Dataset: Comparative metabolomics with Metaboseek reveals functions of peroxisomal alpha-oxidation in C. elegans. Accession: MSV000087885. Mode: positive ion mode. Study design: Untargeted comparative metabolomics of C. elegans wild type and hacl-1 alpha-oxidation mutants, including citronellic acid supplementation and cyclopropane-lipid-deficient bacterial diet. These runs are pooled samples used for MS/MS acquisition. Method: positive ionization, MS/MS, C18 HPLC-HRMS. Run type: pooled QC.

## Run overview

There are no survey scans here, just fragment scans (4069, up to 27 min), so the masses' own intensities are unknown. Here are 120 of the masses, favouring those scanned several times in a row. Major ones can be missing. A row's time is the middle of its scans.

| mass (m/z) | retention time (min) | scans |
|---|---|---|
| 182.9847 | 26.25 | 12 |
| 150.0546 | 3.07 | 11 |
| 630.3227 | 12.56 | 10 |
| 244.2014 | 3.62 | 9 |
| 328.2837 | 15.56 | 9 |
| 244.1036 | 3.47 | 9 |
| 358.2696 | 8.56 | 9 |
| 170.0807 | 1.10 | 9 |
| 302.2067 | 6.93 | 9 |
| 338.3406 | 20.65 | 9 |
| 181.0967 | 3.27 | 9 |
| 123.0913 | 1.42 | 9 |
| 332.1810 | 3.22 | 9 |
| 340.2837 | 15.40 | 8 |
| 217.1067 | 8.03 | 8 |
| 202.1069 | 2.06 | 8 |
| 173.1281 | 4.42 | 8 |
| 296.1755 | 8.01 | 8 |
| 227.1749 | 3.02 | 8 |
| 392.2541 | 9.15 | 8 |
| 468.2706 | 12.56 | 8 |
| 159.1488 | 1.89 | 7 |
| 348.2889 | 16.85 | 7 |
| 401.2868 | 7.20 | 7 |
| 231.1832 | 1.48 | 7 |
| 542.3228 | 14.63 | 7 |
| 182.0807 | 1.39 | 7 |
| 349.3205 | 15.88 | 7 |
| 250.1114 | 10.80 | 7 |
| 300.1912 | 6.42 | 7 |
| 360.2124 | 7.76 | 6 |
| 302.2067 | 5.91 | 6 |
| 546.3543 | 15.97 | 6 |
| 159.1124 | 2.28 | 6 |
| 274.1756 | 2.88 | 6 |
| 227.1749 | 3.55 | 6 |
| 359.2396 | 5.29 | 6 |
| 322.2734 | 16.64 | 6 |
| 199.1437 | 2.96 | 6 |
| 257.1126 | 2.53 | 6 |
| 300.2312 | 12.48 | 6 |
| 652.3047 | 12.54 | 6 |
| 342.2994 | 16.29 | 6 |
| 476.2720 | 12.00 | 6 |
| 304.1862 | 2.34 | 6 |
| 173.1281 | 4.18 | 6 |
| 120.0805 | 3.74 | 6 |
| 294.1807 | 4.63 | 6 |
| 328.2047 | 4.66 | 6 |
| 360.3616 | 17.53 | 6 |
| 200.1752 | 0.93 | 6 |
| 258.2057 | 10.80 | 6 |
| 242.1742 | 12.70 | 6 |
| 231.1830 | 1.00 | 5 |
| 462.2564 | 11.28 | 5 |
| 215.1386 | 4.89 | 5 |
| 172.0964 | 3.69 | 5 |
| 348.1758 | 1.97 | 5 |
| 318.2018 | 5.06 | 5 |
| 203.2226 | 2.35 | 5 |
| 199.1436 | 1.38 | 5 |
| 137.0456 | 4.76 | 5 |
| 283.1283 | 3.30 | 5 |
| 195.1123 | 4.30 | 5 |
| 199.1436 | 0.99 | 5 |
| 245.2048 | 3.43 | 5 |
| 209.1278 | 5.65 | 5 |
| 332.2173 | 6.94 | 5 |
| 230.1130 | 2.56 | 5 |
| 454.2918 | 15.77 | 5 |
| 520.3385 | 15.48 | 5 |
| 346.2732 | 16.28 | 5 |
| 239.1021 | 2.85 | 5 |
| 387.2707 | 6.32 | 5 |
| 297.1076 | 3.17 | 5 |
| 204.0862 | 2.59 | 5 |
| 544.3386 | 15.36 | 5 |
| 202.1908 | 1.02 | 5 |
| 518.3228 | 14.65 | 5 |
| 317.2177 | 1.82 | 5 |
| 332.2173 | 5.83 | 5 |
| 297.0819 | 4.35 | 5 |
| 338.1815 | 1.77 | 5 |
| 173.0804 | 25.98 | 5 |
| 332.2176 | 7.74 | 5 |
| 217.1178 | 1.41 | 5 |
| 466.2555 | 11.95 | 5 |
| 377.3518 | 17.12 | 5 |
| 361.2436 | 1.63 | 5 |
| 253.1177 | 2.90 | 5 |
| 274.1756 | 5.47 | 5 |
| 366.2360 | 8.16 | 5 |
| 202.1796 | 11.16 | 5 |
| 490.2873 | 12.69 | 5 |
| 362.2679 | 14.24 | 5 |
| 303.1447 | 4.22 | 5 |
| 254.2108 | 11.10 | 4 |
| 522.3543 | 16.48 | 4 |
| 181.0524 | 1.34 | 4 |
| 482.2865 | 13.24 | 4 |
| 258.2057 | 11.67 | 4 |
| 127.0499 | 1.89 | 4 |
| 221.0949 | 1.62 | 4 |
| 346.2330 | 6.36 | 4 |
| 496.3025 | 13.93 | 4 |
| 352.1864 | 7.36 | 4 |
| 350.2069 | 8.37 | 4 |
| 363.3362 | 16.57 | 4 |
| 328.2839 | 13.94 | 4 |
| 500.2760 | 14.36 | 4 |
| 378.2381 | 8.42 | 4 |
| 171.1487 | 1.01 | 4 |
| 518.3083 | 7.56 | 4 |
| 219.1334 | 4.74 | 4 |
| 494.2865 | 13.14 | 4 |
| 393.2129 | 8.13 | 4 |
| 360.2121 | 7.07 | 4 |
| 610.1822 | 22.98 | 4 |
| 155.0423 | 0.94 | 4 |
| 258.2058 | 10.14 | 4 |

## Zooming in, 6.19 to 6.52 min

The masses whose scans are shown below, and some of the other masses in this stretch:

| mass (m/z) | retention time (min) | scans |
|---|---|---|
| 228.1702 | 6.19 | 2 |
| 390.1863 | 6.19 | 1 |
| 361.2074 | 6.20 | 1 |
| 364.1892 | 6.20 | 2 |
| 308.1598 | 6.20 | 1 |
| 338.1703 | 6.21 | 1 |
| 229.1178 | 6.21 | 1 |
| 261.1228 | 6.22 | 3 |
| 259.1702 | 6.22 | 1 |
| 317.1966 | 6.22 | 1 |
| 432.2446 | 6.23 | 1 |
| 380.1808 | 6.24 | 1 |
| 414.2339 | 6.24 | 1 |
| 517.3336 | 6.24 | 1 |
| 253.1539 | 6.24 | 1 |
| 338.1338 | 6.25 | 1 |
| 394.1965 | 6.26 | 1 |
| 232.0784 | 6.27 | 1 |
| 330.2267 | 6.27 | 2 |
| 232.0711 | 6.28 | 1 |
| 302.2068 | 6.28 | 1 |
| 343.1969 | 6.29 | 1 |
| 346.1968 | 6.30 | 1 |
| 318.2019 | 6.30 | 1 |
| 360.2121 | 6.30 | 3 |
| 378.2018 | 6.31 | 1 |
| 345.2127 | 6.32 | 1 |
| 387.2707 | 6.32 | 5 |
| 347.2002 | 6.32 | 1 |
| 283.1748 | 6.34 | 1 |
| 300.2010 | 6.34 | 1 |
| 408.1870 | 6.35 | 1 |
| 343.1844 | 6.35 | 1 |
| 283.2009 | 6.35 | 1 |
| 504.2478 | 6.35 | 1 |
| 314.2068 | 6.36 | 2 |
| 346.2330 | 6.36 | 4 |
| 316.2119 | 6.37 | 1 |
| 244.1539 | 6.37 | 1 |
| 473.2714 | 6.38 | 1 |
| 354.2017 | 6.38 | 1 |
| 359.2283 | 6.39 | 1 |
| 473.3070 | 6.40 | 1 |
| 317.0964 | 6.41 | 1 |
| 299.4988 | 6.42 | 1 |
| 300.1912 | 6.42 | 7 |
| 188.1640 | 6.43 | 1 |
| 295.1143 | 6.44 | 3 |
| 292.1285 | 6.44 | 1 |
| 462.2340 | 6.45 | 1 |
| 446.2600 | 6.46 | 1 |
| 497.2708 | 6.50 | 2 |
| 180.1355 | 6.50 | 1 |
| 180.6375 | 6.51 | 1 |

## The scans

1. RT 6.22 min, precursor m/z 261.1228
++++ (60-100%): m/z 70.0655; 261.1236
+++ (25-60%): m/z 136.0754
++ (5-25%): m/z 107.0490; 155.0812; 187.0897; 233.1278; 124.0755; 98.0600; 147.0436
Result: [M+H]+ of C14H16N2O3: cyclo(tyrosyl-prolyl), O=C1NC(Cc2ccc(O)cc2)C(=O)N2CCCC12, or an isomer much like it. (p = 0.97)

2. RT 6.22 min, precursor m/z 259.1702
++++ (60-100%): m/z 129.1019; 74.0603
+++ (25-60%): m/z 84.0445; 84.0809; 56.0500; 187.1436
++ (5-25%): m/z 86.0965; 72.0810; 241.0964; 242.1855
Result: Small ions: 86.0965 C5H12N+, 84.0809 C5H10N+, 72.0810 C4H10N+. Often a marker: 86.0965 (leucine or isoleucine immonium), 84.0809 (lysine or pipecolate immonium); isomers are possible.

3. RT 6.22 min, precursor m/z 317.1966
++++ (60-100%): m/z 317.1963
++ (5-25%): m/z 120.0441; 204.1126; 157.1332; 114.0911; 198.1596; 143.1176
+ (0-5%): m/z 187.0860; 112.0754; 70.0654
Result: Ion formula probably C17H25N4O2+. (p = 0.51).
Chance of each structure for C17H24N4O2 [M+H]+:
CC(=O)NCCCCN1CCCN2C(=O)c3ccccc3NC12 (in silico): 0.16
something else: 0.84

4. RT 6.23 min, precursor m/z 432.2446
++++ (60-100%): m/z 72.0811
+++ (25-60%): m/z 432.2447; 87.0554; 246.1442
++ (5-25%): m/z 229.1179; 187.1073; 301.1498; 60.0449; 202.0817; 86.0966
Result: Likely formula C18H33N5O7 ([M+H]+, ion C18H34N5O7+). (p = 0.99).
Chance of each structure for C18H33N5O7 [M+H]+:
CC(C)CC(NC(=O)C(CC(N)=O)NC(=O)C(CO)NC(=O)C(N)C(C)C)C(=O)O (in silico): 0.09
CCC(C)C(NC(=O)C(CC(N)=O)NC(=O)C(CO)NC(=O)C(N)C(C)C)C(=O)O (in silico): 0.06
something else: 0.85

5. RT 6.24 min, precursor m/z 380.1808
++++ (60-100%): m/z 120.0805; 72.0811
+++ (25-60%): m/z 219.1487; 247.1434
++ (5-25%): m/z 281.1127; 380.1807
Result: [M+H]+ of C18H25N3O6; a weak lead is Val-Phe-Asp, CC(C)C(N)C(=O)NC(Cc1ccccc1)C(=O)NC(CC(=O)O)C(=O)O or something close to it. (p = 0.63) Class: Polypeptides.

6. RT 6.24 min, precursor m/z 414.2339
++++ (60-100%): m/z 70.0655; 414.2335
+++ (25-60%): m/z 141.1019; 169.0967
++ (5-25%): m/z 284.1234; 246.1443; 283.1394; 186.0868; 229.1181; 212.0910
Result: Comes out with scan 4, and the two masses fit one molecule, C18H33N5O7, as [M+H]+ there and [M+H-H2O]+ here. That would make the ion C18H32N5O6+.
Chance of each structure for C18H31N5O6 [M+H]+:
CCC(C)C(NC(=O)C(CC(N)=O)NC(=O)C(C)NC(=O)C1CCCN1)C(=O)O (in silico): 0.13
CC(C)CC(NC(=O)C(CC(N)=O)NC(=O)C(C)NC(=O)C1CCCN1)C(=O)O (in silico): 0.10
something else: 0.77

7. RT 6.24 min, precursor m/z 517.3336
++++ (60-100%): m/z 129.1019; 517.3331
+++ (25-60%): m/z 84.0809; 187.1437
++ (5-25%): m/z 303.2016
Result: Likely formula C23H44N6O7 ([M+H]+, ion C23H45N6O7+). (p = 0.70)

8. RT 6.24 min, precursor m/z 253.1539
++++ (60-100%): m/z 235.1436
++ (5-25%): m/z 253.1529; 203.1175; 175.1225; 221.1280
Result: Likely formula C13H20N2O3 ([M+H]+, ion C13H21N2O3+). (p = 0.98)

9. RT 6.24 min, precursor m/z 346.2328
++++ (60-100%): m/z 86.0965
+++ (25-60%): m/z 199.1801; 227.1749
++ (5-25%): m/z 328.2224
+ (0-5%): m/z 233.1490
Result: Likely formula C16H31N3O5 ([M+H]+, ion C16H32N3O5+). (p = 1.00) Class: Polypeptides.

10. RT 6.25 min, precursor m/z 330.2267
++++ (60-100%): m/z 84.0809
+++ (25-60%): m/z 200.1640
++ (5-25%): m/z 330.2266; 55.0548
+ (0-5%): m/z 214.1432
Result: Ion formula C17H32NO5+; adduct and structure open. (p = 0.98)

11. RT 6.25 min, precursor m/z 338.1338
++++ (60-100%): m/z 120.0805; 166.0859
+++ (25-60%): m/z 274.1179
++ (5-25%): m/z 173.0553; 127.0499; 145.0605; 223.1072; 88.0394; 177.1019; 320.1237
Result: [M+H]+ of C15H19N3O6; a weak lead is Asp-Gly-Phe, NC(CC(=O)O)C(=O)NCC(=O)NC(Cc1ccccc1)C(=O)O or something close to it. (p = 0.62)

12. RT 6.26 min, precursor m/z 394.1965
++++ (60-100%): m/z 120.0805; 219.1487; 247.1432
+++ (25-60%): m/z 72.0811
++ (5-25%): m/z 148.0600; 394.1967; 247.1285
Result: Likely formula C19H27N3O6 ([M+H]+, ion C19H28N3O6+). (p = 0.95).
Chance of each structure for C19H27N3O6 [M+H]+:
Phe-Val-Glu, CC(C)C(NC(=O)C(N)Cc1ccccc1)C(=O)NC(CCC(=O)O)C(=O)O: 0.23
Val-Phe-Glu, CC(C)C(N)C(=O)NC(Cc1ccccc1)C(=O)NC(CCC(=O)O)C(=O)O: 0.05
something else: 0.72

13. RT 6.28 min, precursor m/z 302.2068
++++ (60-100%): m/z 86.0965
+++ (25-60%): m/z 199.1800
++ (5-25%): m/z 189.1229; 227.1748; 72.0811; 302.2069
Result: Likely formula C14H27N3O4 ([M+H]+, ion C14H28N3O4+). (p = 0.94)

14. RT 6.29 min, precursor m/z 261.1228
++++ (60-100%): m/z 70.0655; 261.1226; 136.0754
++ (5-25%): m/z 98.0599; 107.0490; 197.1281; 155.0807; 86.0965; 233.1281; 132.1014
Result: Formula C14H16N2O3, ion [M+H]+. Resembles cyclo(tyrosyl-prolyl) (O=C1C(Cc2ccc(O)cc2)N=C(O)C2CCCN12) but not peak for peak; possibly an isomer.

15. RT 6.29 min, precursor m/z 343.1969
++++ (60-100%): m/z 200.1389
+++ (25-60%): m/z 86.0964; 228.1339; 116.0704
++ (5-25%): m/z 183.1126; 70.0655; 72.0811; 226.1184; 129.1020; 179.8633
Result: Likely formula C15H26N4O5 ([M+H]+, ion C15H27N4O5+). (p = 0.96).
Chance of each structure for C15H26N4O5 [M+H]+:
Asn-Ile-Pro, CCC(C)C(NC(=O)C(N)CC(N)=O)C(=O)N1CCCC1C(=O)O: 0.27
Asn-Leu-Pro, CC(C)CC(NC(=O)C(N)CC(N)=O)C(=O)N1CCCC1C(=O)O: 0.09
something else: 0.64

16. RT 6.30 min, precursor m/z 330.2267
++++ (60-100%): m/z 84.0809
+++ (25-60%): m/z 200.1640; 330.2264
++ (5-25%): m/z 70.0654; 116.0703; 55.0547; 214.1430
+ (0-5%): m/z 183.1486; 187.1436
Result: Ion formula C17H32NO5+; adduct and structure open. (p = 0.98)

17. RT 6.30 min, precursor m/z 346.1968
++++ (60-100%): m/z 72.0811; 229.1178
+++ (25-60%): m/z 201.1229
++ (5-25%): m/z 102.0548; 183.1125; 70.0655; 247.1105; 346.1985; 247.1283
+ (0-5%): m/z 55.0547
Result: Likely formula C15H27N3O6 ([M+H]+, ion C15H28N3O6+). (p = 1.00).
Chance of each structure for C15H27N3O6 [M+H]+:
Val-Glu-Val, CC(C)C(N)C(=O)NC(CCC(=O)O)C(=O)NC(C(=O)O)C(C)C: 0.28
Glu-Val-Val, CC(C)C(NC(=O)C(NC(=O)C(N)CCC(=O)O)C(C)C)C(=O)O: 0.10
something else: 0.62

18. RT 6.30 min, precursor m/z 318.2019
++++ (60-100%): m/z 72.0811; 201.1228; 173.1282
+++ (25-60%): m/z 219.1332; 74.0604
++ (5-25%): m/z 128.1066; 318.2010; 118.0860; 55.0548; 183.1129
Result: Likely formula C14H27N3O5 ([M+H]+, ion C14H28N3O5+). (p = 0.98).
Chance of each structure for C14H27N3O5 [M+H]+:
Val-Thr-Val, CC(C)C(N)C(=O)NC(C(=O)NC(C(=O)O)C(C)C)C(C)O: 0.49
something else: 0.51

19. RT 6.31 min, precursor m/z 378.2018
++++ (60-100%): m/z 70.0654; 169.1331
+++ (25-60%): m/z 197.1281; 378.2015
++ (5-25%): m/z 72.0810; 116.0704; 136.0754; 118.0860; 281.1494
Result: [M+H]+ of C19H27N3O5; a weak lead is Pro-Val-Tyr, CC(C)C(NC(=O)C1CCCN1)C(=O)NC(Cc1ccc(O)cc1)C(=O)O or something close to it. (p = 0.65)

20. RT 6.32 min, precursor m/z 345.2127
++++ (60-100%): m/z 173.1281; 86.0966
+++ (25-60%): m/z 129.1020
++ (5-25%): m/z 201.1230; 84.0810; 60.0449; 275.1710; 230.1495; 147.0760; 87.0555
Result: Ion formula probably C15H29N4O5+. This spectrum alone may not be enough to confirm it. (p = 0.53)

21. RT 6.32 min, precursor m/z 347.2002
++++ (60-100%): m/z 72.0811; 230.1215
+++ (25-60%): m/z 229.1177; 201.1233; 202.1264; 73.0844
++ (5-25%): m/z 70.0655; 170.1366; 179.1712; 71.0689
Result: [M+H]+ of C15H27N3O6; a weak lead is Val-Val-Glu, CC(C)C(N)C(=O)NC(C(=O)NC(CCC(=O)O)C(=O)O)C(C)C or something close to it. What was isolated is the M+1 isotope of that ion. (p = 0.52)

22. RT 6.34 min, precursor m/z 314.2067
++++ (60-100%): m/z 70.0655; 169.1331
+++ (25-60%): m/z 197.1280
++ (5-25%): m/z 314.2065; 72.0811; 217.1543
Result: Likely Pro-Val-Val, CC(C)C(NC(=O)C(NC(=O)C1CCCN1)C(C)C)C(=O)O or a close isomer (C15H27N3O4, [M+H]+). (p = 0.75)

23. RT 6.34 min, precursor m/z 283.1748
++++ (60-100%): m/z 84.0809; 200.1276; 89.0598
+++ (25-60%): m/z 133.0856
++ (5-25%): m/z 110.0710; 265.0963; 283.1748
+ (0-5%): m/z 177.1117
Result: Small ions: 133.0856 C6H13O3+, 110.0710 C5H8N3+, 89.0598 C4H9O2+, 84.0809 C5H10N+. Often a marker: 133.0856 (polyethylene glycol unit), 110.0710 (histidine immonium), 89.0598 (polyethylene glycol unit); isomers are possible.

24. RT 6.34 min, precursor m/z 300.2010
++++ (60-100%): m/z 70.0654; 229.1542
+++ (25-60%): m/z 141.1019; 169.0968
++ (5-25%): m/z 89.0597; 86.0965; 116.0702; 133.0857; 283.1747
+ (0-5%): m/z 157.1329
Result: Ion formula probably C12H30NO7+. This spectrum alone may not be enough to confirm it.

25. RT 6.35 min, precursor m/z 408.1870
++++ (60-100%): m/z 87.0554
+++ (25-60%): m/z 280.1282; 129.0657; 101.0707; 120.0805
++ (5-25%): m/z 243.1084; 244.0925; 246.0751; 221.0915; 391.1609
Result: Likely formula C18H25N5O6 ([M+H]+, ion C18H26N5O6+). (p = 0.80).
Chance of each structure for C18H25N5O6 [M+H]+:
Gln-Asn-Phe, NC(=O)CCC(N)C(=O)NC(CC(N)=O)C(=O)NC(Cc1ccccc1)C(=O)O: 0.14
Gln-Phe-Asn, NC(=O)CCC(N)C(=O)NC(Cc1ccccc1)C(=O)NC(CC(N)=O)C(=O)O: 0.07
CC(NC(=O)CN)C(=O)NC(CC(N)=O)C(=O)NC(Cc1ccccc1)C(=O)O (in silico): 0.03
something else: 0.76

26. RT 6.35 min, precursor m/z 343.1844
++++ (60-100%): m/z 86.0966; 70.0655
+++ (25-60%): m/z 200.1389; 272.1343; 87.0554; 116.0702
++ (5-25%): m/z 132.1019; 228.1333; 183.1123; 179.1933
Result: Small ions: 132.1019 C6H14NO2+, 116.0702 C5H10NO2+, 87.0554 C3H7N2O+, 86.0966 C5H12N+, 70.0655 C4H8N+. Often a marker: 86.0966 (leucine or isoleucine immonium), 70.0655 (proline immonium); isomers are possible.

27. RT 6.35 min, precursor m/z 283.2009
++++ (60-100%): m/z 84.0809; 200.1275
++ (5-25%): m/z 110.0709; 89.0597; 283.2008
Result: Ion formula probably C15H27N2O3+. (p = 0.64)

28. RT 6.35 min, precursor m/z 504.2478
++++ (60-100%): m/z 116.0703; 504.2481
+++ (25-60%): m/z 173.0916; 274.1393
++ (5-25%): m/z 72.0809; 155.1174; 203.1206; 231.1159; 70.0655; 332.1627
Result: Formula candidates: C21H38N5O7S+, score 0.19. Small ions: 173.0916 C7H13N2O3+, 155.1174 C8H15N2O+, 116.0703 C5H10NO2+, 72.0809 C4H10N+.

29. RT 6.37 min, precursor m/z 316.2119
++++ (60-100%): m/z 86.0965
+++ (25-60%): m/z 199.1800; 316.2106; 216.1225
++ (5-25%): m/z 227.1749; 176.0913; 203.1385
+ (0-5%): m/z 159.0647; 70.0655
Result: Tentatively COC(=O)CCC(=O)OCCN1C(C)(C)CC(O)CC1(C)C (C16H29NO5, [M+H]+). (p = 0.55).
Chance of each structure for C16H29NO5 [M+H]+:
COC(=O)CCC(=O)OCCN1C(C)(C)CC(O)CC1(C)C: 0.55
C=C(CC(=O)OC)OOCCN1C(C)(C)CC(O)CC1(C)C: 0.04
something else: 0.41

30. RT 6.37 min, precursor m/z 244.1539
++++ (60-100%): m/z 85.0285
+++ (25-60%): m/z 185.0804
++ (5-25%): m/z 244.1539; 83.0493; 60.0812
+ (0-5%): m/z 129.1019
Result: [M]+ of CAR 5:1, C12H22NO4; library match, given at the level the spectrum supports.

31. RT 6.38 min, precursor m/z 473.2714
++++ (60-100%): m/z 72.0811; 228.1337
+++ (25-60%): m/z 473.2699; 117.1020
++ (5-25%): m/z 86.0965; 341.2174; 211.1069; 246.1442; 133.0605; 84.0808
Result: Small ions: 117.1020 C5H13N2O+, 86.0965 C5H12N+, 84.0808 C5H10N+, 72.0811 C4H10N+. Often a marker: 86.0965 (leucine or isoleucine immonium); isomers are possible.

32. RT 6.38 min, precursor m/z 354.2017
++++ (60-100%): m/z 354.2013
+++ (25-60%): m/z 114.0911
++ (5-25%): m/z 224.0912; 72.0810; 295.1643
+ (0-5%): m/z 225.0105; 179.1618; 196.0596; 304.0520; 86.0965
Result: Formula candidates: C17H28N3O5+, score 0.29. Small ions: 114.0911 C6H12NO+, 86.0965 C5H12N+, 72.0810 C4H10N+.

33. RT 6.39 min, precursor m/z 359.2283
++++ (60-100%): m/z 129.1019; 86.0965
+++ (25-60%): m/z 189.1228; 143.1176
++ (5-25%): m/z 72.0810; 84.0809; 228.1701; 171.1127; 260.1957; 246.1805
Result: Likely formula C16H30N4O5 ([M+H]+, ion C16H31N4O5+). (p = 0.90)

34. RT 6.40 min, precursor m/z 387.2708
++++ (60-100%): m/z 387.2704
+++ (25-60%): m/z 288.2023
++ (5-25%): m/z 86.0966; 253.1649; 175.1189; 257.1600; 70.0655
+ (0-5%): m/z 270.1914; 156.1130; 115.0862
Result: Likely formula C17H34N6O4 ([M+H]+, ion C17H35N6O4+). (p = 0.97) Class: Polypeptides.

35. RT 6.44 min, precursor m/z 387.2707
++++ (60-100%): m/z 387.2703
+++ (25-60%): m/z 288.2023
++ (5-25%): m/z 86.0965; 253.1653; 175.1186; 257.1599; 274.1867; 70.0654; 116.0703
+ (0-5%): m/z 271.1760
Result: Likely formula C17H34N6O4 ([M+H]+, ion C17H35N6O4+). (p = 0.97)

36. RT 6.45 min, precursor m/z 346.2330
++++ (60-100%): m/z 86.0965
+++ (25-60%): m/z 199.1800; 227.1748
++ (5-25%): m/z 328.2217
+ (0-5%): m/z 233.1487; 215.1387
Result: Likely formula C16H31N3O5 ([M+H]+, ion C16H32N3O5+). (p = 1.00)

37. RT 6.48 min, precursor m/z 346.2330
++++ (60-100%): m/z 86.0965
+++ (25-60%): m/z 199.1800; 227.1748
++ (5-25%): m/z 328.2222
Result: Likely formula C16H31N3O5 ([M+H]+, ion C16H32N3O5+). (p = 1.00)

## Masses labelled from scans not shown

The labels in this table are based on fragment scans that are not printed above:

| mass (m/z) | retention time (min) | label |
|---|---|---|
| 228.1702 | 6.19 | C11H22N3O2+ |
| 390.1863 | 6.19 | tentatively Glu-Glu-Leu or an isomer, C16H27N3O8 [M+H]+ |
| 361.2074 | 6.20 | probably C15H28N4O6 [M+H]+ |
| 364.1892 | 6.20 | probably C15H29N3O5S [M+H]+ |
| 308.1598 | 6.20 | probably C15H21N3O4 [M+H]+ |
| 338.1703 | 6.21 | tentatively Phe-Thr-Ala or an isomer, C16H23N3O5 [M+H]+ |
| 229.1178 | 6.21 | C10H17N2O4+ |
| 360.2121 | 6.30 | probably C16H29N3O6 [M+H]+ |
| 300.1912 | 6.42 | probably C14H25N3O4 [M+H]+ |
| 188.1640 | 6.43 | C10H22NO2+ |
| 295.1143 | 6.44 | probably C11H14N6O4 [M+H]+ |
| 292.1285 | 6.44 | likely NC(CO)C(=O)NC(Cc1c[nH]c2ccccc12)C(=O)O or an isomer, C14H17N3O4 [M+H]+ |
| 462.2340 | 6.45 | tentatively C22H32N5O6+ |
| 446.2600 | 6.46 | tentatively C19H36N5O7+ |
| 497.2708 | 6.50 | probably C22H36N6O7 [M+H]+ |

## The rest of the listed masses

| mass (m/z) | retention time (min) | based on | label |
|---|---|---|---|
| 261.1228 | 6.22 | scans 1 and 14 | cyclo(tyrosyl-prolyl) or an isomer, C14H16N2O3 [M+H]+ |
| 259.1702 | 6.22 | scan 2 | unknown |
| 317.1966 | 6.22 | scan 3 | tentatively C17H25N4O2+ |
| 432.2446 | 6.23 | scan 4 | probably C18H33N5O7 [M+H]+ |
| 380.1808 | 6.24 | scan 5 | tentatively Val-Phe-Asp or an isomer, C18H25N3O6 [M+H]+ |
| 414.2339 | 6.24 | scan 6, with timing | probably [M+H-H2O]+ of the molecule that gives 432.2446 (C18H33N5O7) |
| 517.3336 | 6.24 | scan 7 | probably C23H44N6O7 [M+H]+ |
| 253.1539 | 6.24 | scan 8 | probably C13H20N2O3 [M+H]+ |
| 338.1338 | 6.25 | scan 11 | tentatively Asp-Gly-Phe or an isomer, C15H19N3O6 [M+H]+ |
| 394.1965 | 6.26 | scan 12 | probably C19H27N3O6 [M+H]+ |
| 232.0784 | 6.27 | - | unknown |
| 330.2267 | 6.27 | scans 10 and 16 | C17H32NO5+ |
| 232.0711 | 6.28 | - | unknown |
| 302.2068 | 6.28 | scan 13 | probably C14H27N3O4 [M+H]+ |
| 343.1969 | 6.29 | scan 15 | probably C15H26N4O5 [M+H]+ |
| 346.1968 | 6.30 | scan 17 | probably C15H27N3O6 [M+H]+ |
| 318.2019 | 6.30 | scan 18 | probably C14H27N3O5 [M+H]+ |
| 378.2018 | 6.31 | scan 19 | tentatively Pro-Val-Tyr or an isomer, C19H27N3O5 [M+H]+ |
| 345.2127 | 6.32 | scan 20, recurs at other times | tentatively C15H29N4O5+ (perhaps background, or a peak's tail) |
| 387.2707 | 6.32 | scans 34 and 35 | probably C17H34N6O4 [M+H]+ |
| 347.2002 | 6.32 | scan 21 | perhaps an isotope peak of C15H28N3O6+ |
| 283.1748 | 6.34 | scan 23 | unknown |
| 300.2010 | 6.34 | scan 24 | tentatively C12H30NO7+ |
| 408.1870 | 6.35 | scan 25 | probably C18H25N5O6 [M+H]+ |
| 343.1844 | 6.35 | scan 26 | unknown |
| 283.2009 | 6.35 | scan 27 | tentatively C15H27N2O3+ |
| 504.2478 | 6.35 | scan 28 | unknown |
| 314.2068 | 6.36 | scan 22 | likely Pro-Val-Val or an isomer, C15H27N3O4 [M+H]+ |
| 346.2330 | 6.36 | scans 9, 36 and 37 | probably C16H31N3O5 [M+H]+ |
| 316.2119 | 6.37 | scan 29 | tentatively COC(=O)CCC(=O)OCCN1C(C)(C)CC(O)CC1(C)C, C16H29NO5 [M+H]+, usually a lab contaminant |
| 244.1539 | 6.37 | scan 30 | putatively CAR 5:1, C12H22NO4 [M]+ |
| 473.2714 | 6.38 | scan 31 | unknown |
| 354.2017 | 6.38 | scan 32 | unknown |
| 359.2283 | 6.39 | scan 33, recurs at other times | probably C16H30N4O5 [M+H]+ (perhaps background, or a peak's tail) |
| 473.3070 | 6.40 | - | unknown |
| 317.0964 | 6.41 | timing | probably [M+Na]+ of the molecule that gives 295.1143 (C11H14N6O4) |
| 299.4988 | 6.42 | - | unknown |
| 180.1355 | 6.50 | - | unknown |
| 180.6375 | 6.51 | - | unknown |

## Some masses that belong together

- At 6.23 min, 2 masses probably come from one molecule, C18H33N5O7: 432.2446 [M+H]+ and 414.2339 [M+H-H2O]+.
- At 6.44 min, 2 masses probably come from one molecule, C11H14N6O4: 295.1143 [M+H]+ and 317.0964 [M+Na]+.